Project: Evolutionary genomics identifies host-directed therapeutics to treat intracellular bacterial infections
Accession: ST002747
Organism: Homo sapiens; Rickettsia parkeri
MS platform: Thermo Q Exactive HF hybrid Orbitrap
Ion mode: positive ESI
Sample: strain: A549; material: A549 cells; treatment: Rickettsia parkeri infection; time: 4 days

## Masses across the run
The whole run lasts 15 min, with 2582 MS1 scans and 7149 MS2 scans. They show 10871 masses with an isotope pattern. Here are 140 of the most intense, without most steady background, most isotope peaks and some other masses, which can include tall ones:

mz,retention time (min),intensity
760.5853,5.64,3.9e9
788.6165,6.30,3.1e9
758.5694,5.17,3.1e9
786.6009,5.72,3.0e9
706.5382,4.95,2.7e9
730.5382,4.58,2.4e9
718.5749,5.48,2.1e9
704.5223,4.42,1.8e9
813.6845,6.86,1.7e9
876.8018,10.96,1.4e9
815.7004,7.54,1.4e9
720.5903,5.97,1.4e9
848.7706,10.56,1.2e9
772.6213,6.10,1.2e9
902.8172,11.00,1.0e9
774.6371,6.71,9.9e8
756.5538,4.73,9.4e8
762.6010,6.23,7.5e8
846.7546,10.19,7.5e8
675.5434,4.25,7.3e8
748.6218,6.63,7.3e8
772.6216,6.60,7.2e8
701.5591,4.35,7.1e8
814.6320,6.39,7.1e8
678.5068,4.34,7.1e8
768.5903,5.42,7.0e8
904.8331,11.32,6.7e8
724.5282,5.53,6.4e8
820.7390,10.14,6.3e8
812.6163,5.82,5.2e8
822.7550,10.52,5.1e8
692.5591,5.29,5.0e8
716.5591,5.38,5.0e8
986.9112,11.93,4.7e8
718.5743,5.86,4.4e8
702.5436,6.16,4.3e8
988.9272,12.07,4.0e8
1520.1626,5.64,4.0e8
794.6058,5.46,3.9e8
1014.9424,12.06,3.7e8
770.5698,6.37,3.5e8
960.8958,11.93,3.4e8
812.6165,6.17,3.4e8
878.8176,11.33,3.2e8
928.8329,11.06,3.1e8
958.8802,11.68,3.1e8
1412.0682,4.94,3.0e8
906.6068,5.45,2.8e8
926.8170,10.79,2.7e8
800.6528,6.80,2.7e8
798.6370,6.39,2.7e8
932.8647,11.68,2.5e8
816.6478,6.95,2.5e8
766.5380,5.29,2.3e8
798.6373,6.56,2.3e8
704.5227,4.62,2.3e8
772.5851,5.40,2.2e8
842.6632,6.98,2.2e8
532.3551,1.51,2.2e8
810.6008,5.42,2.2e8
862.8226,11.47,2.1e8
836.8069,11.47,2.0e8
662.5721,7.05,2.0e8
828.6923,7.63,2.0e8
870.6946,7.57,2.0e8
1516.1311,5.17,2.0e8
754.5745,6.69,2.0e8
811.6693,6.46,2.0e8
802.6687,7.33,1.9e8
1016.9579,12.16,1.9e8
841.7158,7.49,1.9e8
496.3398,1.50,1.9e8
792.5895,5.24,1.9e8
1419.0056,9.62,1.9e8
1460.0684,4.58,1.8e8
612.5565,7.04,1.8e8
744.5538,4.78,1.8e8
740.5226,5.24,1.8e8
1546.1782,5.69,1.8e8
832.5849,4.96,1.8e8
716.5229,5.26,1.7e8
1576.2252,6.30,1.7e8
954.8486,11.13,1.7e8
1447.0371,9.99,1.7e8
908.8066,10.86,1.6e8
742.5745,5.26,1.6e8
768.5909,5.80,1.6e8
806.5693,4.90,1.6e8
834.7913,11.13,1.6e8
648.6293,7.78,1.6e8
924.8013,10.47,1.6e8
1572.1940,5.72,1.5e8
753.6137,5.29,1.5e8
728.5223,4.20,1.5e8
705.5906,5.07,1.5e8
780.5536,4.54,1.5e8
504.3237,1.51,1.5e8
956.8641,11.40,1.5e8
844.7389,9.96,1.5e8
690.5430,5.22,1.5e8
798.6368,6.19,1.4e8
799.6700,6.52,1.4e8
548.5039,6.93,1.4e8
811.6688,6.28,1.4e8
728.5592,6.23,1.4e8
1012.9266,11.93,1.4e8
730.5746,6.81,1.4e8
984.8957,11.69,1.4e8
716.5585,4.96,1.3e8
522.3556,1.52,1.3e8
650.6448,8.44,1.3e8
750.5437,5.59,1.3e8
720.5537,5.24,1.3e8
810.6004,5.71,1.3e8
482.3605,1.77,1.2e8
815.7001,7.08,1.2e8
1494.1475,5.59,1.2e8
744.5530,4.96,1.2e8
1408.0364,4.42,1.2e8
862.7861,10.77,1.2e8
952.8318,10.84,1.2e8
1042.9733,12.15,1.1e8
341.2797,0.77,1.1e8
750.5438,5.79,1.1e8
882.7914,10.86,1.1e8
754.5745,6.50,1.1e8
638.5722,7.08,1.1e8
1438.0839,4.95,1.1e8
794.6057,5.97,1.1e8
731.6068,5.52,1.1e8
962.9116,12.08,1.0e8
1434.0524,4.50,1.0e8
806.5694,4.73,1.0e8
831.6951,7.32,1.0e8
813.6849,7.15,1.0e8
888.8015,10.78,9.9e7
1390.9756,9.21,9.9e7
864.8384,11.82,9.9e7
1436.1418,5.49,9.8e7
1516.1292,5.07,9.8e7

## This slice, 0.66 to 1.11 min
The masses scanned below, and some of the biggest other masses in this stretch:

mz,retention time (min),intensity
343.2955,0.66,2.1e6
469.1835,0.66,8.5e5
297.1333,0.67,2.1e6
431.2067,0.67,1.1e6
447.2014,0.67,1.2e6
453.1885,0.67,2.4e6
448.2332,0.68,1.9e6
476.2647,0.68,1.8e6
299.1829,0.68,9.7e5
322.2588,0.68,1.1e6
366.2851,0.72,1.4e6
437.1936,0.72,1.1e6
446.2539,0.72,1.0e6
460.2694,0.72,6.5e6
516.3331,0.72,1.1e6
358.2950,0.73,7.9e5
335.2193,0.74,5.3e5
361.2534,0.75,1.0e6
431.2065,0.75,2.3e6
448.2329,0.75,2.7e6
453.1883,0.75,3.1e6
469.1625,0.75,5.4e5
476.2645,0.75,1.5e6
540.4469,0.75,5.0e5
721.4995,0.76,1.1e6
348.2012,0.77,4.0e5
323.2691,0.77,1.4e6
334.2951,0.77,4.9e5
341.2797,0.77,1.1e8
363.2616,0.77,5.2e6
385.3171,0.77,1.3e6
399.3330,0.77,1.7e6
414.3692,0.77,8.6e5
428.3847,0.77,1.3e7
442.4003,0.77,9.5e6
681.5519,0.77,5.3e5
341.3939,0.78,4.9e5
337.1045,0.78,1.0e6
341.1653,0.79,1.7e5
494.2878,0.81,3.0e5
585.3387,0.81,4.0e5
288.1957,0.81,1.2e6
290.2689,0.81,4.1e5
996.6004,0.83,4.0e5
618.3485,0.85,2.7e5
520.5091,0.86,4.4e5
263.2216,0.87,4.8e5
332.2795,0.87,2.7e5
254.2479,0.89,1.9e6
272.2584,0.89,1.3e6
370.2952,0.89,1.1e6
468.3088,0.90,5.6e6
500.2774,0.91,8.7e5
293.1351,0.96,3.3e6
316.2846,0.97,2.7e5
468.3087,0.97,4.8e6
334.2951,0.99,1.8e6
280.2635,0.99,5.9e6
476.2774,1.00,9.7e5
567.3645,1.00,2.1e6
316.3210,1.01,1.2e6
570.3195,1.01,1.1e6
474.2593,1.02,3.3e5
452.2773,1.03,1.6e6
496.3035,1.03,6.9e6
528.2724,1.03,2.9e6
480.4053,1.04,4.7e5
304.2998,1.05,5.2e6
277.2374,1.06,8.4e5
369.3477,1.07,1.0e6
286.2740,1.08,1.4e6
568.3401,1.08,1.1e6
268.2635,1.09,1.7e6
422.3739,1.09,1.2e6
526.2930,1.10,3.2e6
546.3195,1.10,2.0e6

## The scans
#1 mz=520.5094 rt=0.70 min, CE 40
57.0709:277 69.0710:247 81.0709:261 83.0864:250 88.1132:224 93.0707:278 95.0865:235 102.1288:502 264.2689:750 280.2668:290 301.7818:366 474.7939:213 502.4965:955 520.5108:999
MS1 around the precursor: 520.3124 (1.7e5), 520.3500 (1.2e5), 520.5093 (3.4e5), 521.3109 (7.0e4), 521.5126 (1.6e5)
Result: Ion formula C34H66NO2+; adduct and structure open. Confidence 0.99. The spectrum may be mixed.
Assigned peaks: m/z 57.0709 C4H9+ | m/z 69.0710 C5H9+ | m/z 81.0709 C6H9+ | m/z 83.0864 C6H11+ | m/z 88.1132 C5H14N+ | m/z 93.0707 C7H9+ | m/z 95.0865 C7H11+ | m/z 102.1288 C6H16N+ | m/z 520.5108 precursor

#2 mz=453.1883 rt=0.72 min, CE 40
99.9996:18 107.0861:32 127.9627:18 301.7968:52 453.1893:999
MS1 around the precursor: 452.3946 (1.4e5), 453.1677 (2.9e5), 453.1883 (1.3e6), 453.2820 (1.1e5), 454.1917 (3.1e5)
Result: Ion formula C24H30NaO7+; adduct and structure open. Another ion of the same compound would help confirm this.

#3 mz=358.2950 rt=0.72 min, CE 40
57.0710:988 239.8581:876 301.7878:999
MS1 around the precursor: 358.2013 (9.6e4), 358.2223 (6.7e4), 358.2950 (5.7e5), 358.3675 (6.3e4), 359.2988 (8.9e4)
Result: Ion formula probably C20H40NO4+.

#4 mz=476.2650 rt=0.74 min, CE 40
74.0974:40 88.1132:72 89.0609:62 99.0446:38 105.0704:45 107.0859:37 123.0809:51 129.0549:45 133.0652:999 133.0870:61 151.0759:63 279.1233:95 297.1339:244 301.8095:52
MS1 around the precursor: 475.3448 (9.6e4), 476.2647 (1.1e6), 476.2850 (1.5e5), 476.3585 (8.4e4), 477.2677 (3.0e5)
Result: Ion formula probably C26H38NO7+. Confidence 0.75.
Assigned peaks: m/z 105.0704 C8H9+ | m/z 123.0809 C8H11O+ | m/z 129.0549 C6H9O3+ | m/z 133.0652 C9H9O+ | m/z 151.0759 C9H11O2+

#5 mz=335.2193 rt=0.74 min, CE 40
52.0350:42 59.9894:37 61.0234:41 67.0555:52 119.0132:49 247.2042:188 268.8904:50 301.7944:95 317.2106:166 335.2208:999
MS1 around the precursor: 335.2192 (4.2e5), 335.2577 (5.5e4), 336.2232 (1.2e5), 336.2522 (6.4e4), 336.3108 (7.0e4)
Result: Ion formula probably C18H32NaO4+. Confidence 0.72.
Assigned peaks: m/z 67.0555 C5H7+ | m/z 247.2042 C15H28NaO+ (C3H4O3 lost) | m/z 317.2106 C18H30NaO3+ (H2O lost) | m/z 335.2208 precursor

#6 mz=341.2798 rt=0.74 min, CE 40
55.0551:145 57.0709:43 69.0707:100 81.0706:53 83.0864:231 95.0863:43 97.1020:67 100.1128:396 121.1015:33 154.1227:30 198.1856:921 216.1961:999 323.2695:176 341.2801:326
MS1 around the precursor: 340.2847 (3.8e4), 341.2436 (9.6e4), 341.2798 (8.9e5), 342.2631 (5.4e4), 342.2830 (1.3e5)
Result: Ion formula C19H37N2O3+; adduct and structure open. Confidence 1.00.
Assigned peaks: m/z 55.0551 C4H7+ | m/z 57.0709 C4H9+ | m/z 69.0707 C5H9+ | m/z 81.0706 C6H9+ | m/z 83.0864 C6H11+ | m/z 95.0863 C7H11+ | m/z 97.1020 C7H13+ | m/z 100.1128 C6H14N+ | m/z 198.1856 C12H24NO+ (C7H13NO2 lost) | m/z 341.2801 precursor

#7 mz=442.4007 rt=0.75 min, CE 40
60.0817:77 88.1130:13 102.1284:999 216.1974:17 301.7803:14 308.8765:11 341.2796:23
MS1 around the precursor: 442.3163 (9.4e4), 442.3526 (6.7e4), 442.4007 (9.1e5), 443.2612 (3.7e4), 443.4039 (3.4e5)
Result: Ranked ion formulas (unconfirmed): C25H52N3O3+, score 0.88. Top candidate: [M+H]+ of C25H51N3O3. Assuming C25H52N3O3+: peaks explained: 102.1284 C6H16N+, 60.0817 C3H10N+. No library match.

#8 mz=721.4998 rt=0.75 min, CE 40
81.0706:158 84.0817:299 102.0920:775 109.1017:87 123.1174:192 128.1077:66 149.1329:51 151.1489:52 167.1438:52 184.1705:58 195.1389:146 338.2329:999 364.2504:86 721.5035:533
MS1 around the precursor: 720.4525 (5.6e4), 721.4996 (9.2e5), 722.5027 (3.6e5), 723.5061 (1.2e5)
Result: Ranked ion formulas (unconfirmed): C40H69N2O9+, score 0.54. Assuming C40H69N2O9+: peaks explained: 364.2504 C21H34NO4+, 195.1389 C12H19O2+, 184.1705 C11H22NO+, 167.1438 C11H19O+, 151.1489 C11H19+, 149.1329 C11H17+, 128.1077 C7H14NO+, 123.1174 C9H15+, 109.1017 C8H13+, 102.0920 C5H12NO+, 84.0817 C5H10N+, 81.0706 C6H9+. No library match.

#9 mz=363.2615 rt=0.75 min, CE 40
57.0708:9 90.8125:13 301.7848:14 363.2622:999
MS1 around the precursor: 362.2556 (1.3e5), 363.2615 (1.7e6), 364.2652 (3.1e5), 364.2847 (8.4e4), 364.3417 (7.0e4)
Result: Appears at about the same time as scan 6, and together they fit one molecule, C19H36N2O3, as [M+H]+ there and [M+Na]+ here. That would make the ion C19H36N2NaO3+.

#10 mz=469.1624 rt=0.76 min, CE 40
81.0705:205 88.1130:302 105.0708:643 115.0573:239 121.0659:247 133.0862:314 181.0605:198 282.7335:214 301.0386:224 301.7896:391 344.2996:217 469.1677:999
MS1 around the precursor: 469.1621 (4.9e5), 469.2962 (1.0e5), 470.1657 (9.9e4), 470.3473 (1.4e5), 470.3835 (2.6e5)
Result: Comes out with scan 2, and the two masses fit one molecule, C24H30O7, as [M+Na]+ there and [M+K]+ here. That would make the ion C24H30KO7+.

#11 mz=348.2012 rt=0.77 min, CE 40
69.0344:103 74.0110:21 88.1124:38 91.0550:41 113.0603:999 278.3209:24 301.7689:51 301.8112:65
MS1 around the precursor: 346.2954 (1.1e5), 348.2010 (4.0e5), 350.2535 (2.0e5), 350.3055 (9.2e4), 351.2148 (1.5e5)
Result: [M+NH4]+ of C16H26O7; a weak lead is Tetraethylene glycol dimethacrylate, C=C(C)C(=O)OCCOCCOCCOCCOC(=O)C(=C)C or something close to it. Confidence 0.51.
Assigned peaks: m/z 69.0344 C4H5O+ | m/z 91.0550 C7H7+ | m/z 113.0603 C6H9O2+
Structure candidates for C16H26O7 [M+NH4]+, most likely first: Tetraethylene glycol dimethacrylate, C=C(C)C(=O)OCCOCCOCCOCCOC(=O)C(=C)C, p=32% | C=C(C)C(=O)OCCOCC(OCC)OCCOC(=O)C(=C)C, p=4% | not listed, p=64%

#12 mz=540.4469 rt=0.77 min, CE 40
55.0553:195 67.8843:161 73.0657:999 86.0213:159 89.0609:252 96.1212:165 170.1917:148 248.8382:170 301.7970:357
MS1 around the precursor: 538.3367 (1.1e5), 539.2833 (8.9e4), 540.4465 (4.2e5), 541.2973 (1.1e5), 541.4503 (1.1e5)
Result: [M+NH4]+ of C28H58O8; a weak lead is CCCCCCCCCCCCCCOCCOCCOCCOCCOCCOCCOCCO or something close to it. Confidence 0.51.
Assigned peaks: m/z 55.0553 C4H7+ | m/z 73.0657 C4H9O+ | m/z 170.1917 C11H24N+
Structure candidates for C28H58O8 [M+NH4]+, most likely first: CCCCCCCCCCCCCCOCCOCCOCCOCCOCCOCCOCCO, p=19% | Poly THF n7, OCCCCOCCCCOCCCCOCCCCOCCCCOCCCCOCCCCO, p=8% | CCCCCCCCCCCCOCCOCCOCCOCCOCCOCCOCCOCC, p=6% | not listed, p=67%

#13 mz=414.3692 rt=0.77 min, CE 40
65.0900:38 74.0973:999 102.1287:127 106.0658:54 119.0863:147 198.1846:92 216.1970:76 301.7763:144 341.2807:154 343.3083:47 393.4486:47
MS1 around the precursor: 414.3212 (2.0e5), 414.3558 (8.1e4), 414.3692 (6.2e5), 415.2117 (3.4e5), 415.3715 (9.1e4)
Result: Ranked ion formulas (unconfirmed): C23H48N3O3+, score 0.80. Top candidate: [M+H]+ of C23H47N3O3. Assuming C23H48N3O3+: assigned product ions: 216.1970 C12H26NO2+, 119.0863 C9H11+, 106.0658 C7H8N+, 102.1287 C6H16N+, 74.0973 C4H12N+. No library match.

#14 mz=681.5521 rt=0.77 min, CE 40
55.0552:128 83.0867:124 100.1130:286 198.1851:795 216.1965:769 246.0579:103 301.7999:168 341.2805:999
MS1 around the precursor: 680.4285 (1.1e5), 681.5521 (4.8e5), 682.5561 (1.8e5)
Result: Appears at about the same time as scan 6, and together they fit one molecule, C19H36N2O3, as [M+H]+ there and [2M+H]+ here. So this ion is probably C38H73N4O6+.
Assigned peaks: m/z 55.0552 C4H7+ | m/z 83.0867 C6H11+ | m/z 100.1130 C6H14N+ | m/z 216.1965 C12H26NO2+

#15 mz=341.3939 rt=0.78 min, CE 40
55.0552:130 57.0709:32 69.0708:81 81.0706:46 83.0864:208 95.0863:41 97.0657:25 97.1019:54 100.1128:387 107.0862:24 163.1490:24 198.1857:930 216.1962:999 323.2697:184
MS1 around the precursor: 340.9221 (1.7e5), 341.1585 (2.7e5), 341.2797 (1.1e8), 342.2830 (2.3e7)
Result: Small ions: 100.1128 C6H14N+, 97.1019 C7H13+, 83.0864 C6H11+, 69.0708 C5H9+. No formula scored well. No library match. The spectrum may be mixed.

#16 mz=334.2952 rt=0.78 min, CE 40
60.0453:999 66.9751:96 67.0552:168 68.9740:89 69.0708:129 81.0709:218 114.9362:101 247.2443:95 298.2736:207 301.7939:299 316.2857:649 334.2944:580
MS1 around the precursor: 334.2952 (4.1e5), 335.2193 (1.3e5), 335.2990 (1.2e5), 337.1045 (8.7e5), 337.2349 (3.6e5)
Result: Precursor loses H2O to 316.2857. Ranked ion formulas (unconfirmed): C18H40NO4+, score 0.96. Top candidate: [M+H]+ of C18H39NO4. Assuming C18H40NO4+: fragments: 316.2857 C18H38NO3+, 81.0709 C6H9+, 69.0708 C5H9+, 67.0552 C5H7+, 60.0453 C2H6NO+. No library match.

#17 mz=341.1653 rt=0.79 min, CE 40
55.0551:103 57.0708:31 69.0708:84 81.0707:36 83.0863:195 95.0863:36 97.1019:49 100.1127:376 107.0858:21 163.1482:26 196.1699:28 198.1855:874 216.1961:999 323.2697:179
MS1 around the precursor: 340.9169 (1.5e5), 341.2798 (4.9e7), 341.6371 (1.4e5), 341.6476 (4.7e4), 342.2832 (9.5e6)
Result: Small ions: 100.1127 C6H14N+, 83.0863 C6H11+, 69.0708 C5H9+, 55.0551 C4H7+. No formula scored well. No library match. The spectrum may be mixed.

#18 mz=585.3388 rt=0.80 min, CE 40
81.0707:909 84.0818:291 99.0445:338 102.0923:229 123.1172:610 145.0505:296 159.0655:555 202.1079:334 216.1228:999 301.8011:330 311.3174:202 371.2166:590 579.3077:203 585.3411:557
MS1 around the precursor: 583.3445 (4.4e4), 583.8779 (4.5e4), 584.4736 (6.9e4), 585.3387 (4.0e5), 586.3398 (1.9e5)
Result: Ion formula probably C29H49N2O10+. Confidence 0.58.
Assigned peaks: m/z 81.0707 C6H9+ | m/z 84.0818 C5H10N+ | m/z 99.0445 C5H7O2+ | m/z 102.0923 C5H12NO+ | m/z 123.1172 C9H15+ | m/z 145.0505 C6H9O4+ | m/z 159.0655 C7H11O4+ | m/z 202.1079 C9H16NO4+ | m/z 585.3411 precursor

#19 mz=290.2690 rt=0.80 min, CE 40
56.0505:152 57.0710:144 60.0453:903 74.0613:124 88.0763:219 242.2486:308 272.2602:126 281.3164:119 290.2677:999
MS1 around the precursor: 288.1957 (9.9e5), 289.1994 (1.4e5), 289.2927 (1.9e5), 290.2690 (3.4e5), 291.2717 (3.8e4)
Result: Precursor loses H2O to 272.2602. Small ions: 88.0763 C4H10NO+. No formula scored well. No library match.

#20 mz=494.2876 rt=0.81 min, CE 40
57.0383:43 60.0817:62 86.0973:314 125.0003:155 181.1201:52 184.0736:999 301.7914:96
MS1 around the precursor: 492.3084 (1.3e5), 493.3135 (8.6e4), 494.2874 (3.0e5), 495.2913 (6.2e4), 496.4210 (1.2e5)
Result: Likely formula C23H44NO8P ([M+H]+, ion C23H45NO8P+). Confidence 0.74. Likely class: Glycerophospholipids.
Assigned peaks: m/z 60.0817 C3H10N+ | m/z 86.0973 C5H12N+ | m/z 125.0003 C2H6O4P+ | m/z 184.0736 C5H15NO4P+

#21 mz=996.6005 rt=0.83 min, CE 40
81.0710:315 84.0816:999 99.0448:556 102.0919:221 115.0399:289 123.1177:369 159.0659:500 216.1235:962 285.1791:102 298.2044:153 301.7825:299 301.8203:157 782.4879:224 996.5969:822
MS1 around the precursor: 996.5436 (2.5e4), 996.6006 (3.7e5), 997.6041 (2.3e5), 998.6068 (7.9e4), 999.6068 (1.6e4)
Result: Small ions: 123.1177 C9H15+, 115.0399 C5H7O3+, 102.0919 C5H12NO+, 99.0448 C5H7O2+, 84.0816 C5H10N+. No formula scored well. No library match.

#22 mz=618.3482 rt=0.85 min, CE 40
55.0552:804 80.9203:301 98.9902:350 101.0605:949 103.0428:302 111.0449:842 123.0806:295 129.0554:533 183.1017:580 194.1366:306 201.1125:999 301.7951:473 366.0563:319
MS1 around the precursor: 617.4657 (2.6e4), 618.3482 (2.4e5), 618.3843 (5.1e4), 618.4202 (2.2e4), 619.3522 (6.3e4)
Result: Ion formula C30H52NO12+; adduct and structure open. A better scan would help confirm this. Confidence 0.96.
Assigned peaks: m/z 55.0552 C4H7+ | m/z 101.0605 C5H9O2+ | m/z 111.0449 C6H7O2+ | m/z 123.0806 C8H11O+ | m/z 129.0554 C6H9O3+ | m/z 201.1125 C10H17O4+

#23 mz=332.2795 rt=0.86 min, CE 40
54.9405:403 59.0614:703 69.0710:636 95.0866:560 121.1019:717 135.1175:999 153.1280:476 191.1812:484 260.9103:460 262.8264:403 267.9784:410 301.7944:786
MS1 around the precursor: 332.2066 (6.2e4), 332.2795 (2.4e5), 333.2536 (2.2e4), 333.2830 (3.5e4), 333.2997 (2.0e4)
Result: Ion formula probably C18H38NO4+.

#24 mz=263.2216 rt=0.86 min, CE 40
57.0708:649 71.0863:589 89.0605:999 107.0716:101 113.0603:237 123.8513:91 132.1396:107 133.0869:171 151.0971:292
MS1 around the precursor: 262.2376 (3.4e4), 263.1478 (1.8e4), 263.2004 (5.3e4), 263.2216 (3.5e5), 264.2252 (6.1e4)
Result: [M+H]+ of C14H30O4; best candidate, uncertain: 2-[2-(2-octoxyethoxy)ethoxy]ethanol, CCCCCCCCOCCOCCOCCO. Confidence 0.69. Likely class: Organooxygen compounds.
Assigned peaks: m/z 57.0708 C4H9+ | m/z 71.0863 C5H11+ (C9H20O4 lost) | m/z 107.0716 C4H11O3+ (C10H20O lost) | m/z 113.0603 C6H9O2+ | m/z 151.0971 C6H15O4+ (C8H16 lost)
Structure candidates for C14H30O4 [M+H]+, most likely first: 2-[2-(2-octoxyethoxy)ethoxy]ethanol, CCCCCCCCOCCOCCOCCO, p=69% | 2-[2-[2-(2-ethylhexoxy)ethoxy]ethoxy]ethanol, CCCCC(CC)COCCOCCOCCO, p=4% | not listed, p=27%

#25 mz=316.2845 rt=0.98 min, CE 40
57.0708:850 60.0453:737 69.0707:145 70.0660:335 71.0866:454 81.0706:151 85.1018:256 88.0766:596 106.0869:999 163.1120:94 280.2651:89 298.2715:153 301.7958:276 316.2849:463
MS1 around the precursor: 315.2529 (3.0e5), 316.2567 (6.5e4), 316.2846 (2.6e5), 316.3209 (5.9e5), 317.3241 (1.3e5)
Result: Likely formula C18H37NO3 ([M+H]+, ion C18H38NO3+). Confidence 0.88. The spectrum may be mixed.
Assigned peaks: m/z 57.0708 C4H9+ | m/z 60.0453 C2H6NO+ | m/z 69.0707 C5H9+ | m/z 70.0660 C4H8N+ | m/z 71.0866 C5H11+ | m/z 81.0706 C6H9+ | m/z 85.1018 C6H13+ | m/z 88.0766 C4H10NO+ | m/z 106.0869 C4H12NO2+ | m/z 163.1120 C11H15O+ | m/z 280.2651 C18H34NO+ (2 H2O lost) | m/z 316.2849 precursor
Structure candidates for C18H37NO3 [M+H]+, most likely first: CCCCCCCCCCCCCC(=O)NC(CO)C(C)O (in silico), p=19% | not listed, p=81%

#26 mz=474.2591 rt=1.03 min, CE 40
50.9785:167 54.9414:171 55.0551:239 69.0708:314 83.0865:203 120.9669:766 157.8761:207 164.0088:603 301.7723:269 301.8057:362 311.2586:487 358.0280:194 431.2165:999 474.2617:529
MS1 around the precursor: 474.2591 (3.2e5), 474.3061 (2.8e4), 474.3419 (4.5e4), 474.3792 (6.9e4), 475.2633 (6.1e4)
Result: Ion formula probably C21H42NNaO7P+.

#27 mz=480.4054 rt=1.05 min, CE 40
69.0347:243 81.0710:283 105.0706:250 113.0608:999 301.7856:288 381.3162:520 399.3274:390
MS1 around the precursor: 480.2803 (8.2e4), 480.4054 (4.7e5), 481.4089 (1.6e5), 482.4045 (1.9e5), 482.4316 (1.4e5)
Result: Ion formula probably C29H54NO4+. A better scan would help confirm this. Confidence 0.86.
Assigned peaks: m/z 69.0347 C4H5O+ | m/z 81.0710 C6H9+ | m/z 105.0706 C8H9+ | m/z 113.0608 C6H9O2+ | m/z 399.3274 C27H43O2+

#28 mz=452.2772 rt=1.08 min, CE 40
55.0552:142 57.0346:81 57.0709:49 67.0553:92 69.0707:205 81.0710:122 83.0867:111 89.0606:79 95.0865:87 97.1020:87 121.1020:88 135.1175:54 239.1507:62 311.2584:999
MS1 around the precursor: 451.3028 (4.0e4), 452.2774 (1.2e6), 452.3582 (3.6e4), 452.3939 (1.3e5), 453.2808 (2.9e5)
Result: Fragments are those of a lysophosphatidylethanolamine. Mass fits LPE 16:1, C21H42NO7P, as [M+H]+. Double-bond position and branching are not determined.
Assigned peaks: m/z 55.0552 C4H7+ | m/z 57.0346 C3H5O+ | m/z 57.0709 C4H9+ | m/z 67.0553 C5H7+ | m/z 69.0707 C5H9+ | m/z 81.0710 C6H9+ | m/z 83.0867 C6H11+ | m/z 89.0606 C4H9O2+ | m/z 95.0865 C7H11+ | m/z 97.1020 C7H13+ | m/z 121.1020 C9H13+ | m/z 135.1175 C10H15+

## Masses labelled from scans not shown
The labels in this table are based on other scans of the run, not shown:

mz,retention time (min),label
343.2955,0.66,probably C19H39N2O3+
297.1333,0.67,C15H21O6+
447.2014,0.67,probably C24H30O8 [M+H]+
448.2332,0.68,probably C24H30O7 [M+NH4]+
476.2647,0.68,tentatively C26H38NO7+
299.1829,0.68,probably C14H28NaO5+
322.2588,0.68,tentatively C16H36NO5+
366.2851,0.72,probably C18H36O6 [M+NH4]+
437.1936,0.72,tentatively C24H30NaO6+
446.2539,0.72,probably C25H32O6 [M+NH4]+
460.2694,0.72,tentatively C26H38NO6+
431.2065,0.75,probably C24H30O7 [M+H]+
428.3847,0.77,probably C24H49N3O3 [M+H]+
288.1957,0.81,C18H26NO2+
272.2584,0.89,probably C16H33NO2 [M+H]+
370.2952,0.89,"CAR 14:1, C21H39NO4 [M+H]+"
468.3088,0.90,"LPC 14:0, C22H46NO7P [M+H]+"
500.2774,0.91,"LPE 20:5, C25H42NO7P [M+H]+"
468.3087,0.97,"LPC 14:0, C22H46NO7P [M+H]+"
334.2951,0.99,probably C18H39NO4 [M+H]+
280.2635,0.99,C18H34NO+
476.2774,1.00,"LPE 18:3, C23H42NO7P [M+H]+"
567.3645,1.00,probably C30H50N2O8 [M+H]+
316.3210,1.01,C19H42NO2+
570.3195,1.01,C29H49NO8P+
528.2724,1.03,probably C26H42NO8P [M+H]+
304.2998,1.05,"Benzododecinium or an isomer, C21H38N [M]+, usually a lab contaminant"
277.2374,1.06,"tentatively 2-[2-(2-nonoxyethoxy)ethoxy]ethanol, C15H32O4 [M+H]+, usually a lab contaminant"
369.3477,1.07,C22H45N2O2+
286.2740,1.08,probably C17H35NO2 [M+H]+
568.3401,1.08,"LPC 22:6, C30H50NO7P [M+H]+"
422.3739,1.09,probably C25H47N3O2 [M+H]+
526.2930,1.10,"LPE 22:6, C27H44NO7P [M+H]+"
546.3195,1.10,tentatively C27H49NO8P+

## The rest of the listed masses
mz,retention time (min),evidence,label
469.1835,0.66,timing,probably [M+Na]+ of the molecule that gives 447.2014 (C24H30O8)
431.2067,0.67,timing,probably [M+H]+ of the molecule that gives 448.2332 (C24H30O7)
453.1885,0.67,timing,probably [M+Na]+ of the molecule that gives 448.2332 (C24H30O7)
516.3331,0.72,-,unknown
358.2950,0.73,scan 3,tentatively C20H40NO4+
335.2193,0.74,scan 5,tentatively C18H32NaO4+
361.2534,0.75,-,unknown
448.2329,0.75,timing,probably [M+NH4]+ of the molecule that gives 431.2065 (C24H30O7)
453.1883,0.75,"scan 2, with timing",probably [M+Na]+ of the molecule that gives 431.2065 (C24H30O7)
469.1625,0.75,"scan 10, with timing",probably [M+K]+ of the molecule that gives 431.2065 (C24H30O7)
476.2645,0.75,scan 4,tentatively C26H38NO7+
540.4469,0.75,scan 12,"tentatively CCCCCCCCCCCCCCOCCOCCOCCOCCOCCOCCOCCO or an isomer, C28H58O8 [M+NH4]+, usually a lab contaminant"
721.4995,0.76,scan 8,unknown
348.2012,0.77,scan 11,"tentatively Tetraethylene glycol dimethacrylate or an isomer, C16H26O7 [M+NH4]+, usually a lab contaminant"
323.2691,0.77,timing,probably [M+H-H2O]+ of the molecule that gives 341.2797 (C19H36N2O3)
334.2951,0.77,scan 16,unknown
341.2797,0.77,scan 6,"C19H37N2O3+, which with 363.2616, 323.2691 and 681.5519 fits [M+H]+ of C19H36N2O3"
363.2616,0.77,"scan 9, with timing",probably [M+Na]+ of the molecule that gives 341.2797 (C19H36N2O3)
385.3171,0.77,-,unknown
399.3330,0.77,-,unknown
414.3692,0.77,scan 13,unknown
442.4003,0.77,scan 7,unknown
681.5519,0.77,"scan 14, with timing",probably [2M+H]+ of the molecule that gives 341.2797 (C19H36N2O3)
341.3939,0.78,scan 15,unknown
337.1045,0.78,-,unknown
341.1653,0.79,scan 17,unknown
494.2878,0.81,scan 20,probably C23H44NO8P [M+H]+
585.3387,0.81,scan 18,tentatively C29H49N2O10+
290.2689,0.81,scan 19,unknown
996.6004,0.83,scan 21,unknown
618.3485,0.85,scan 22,probably C30H52NO12+
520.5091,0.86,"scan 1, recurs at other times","C34H66NO2+ (the spectrum may be mixed) (perhaps background, or a peak's tail)"
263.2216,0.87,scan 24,"tentatively 2-[2-(2-octoxyethoxy)ethoxy]ethanol, C14H30O4 [M+H]+, usually a lab contaminant"
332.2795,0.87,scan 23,tentatively C18H38NO4+
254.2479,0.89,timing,probably [M+H-H2O]+ of the molecule that gives 272.2584 (C16H33NO2)
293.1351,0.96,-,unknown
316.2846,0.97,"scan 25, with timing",probably [M+H-H2O]+ of the molecule that gives 334.2951 (C18H39NO4)
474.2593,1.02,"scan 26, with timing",probably [M+Na]+ of the molecule that gives 452.2773 (LPE 16:1)
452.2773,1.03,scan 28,"LPE 16:1, C21H42NO7P [M+H]+"
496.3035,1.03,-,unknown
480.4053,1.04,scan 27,tentatively C29H54NO4+
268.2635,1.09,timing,probably [M+H-H2O]+ of the molecule that gives 286.2740 (C17H35NO2)

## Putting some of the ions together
- At 0.67 min, 2 masses probably come from one molecule, C24H30O8: 447.2014 [M+H]+ and 469.1835 [M+Na]+.
- At 0.68 min, 3 masses probably come from one molecule, C24H30O7: 448.2332 [M+NH4]+, 431.2067 [M+H]+ and 453.1885 [M+Na]+.
- At 0.75 min, 4 masses probably come from one molecule, C24H30O7: 431.2065 [M+H]+, 453.1883 [M+Na]+, 448.2329 [M+NH4]+ and 469.1625 [M+K]+.
- At 0.77 min, 4 masses probably come from one molecule, C19H36N2O3: 341.2797 [M+H]+, 363.2616 [M+Na]+, 323.2691 [M+H-H2O]+ and 681.5519 [2M+H]+.
- At 0.89 min, 2 masses probably come from one molecule, C16H33NO2: 272.2584 [M+H]+ and 254.2479 [M+H-H2O]+.
- At 0.99 min, 2 masses probably come from one molecule, C18H39NO4: 334.2951 [M+H]+ and 316.2846 [M+H-H2O]+.
- At 1.03 min, 2 masses probably come from one molecule, LPE 16:1 (C21H42NO7P): 452.2773 [M+H]+ and 474.2593 [M+Na]+.
- At 1.08 min, 2 masses probably come from one molecule, C17H35NO2: 286.2740 [M+H]+ and 268.2635 [M+H-H2O]+.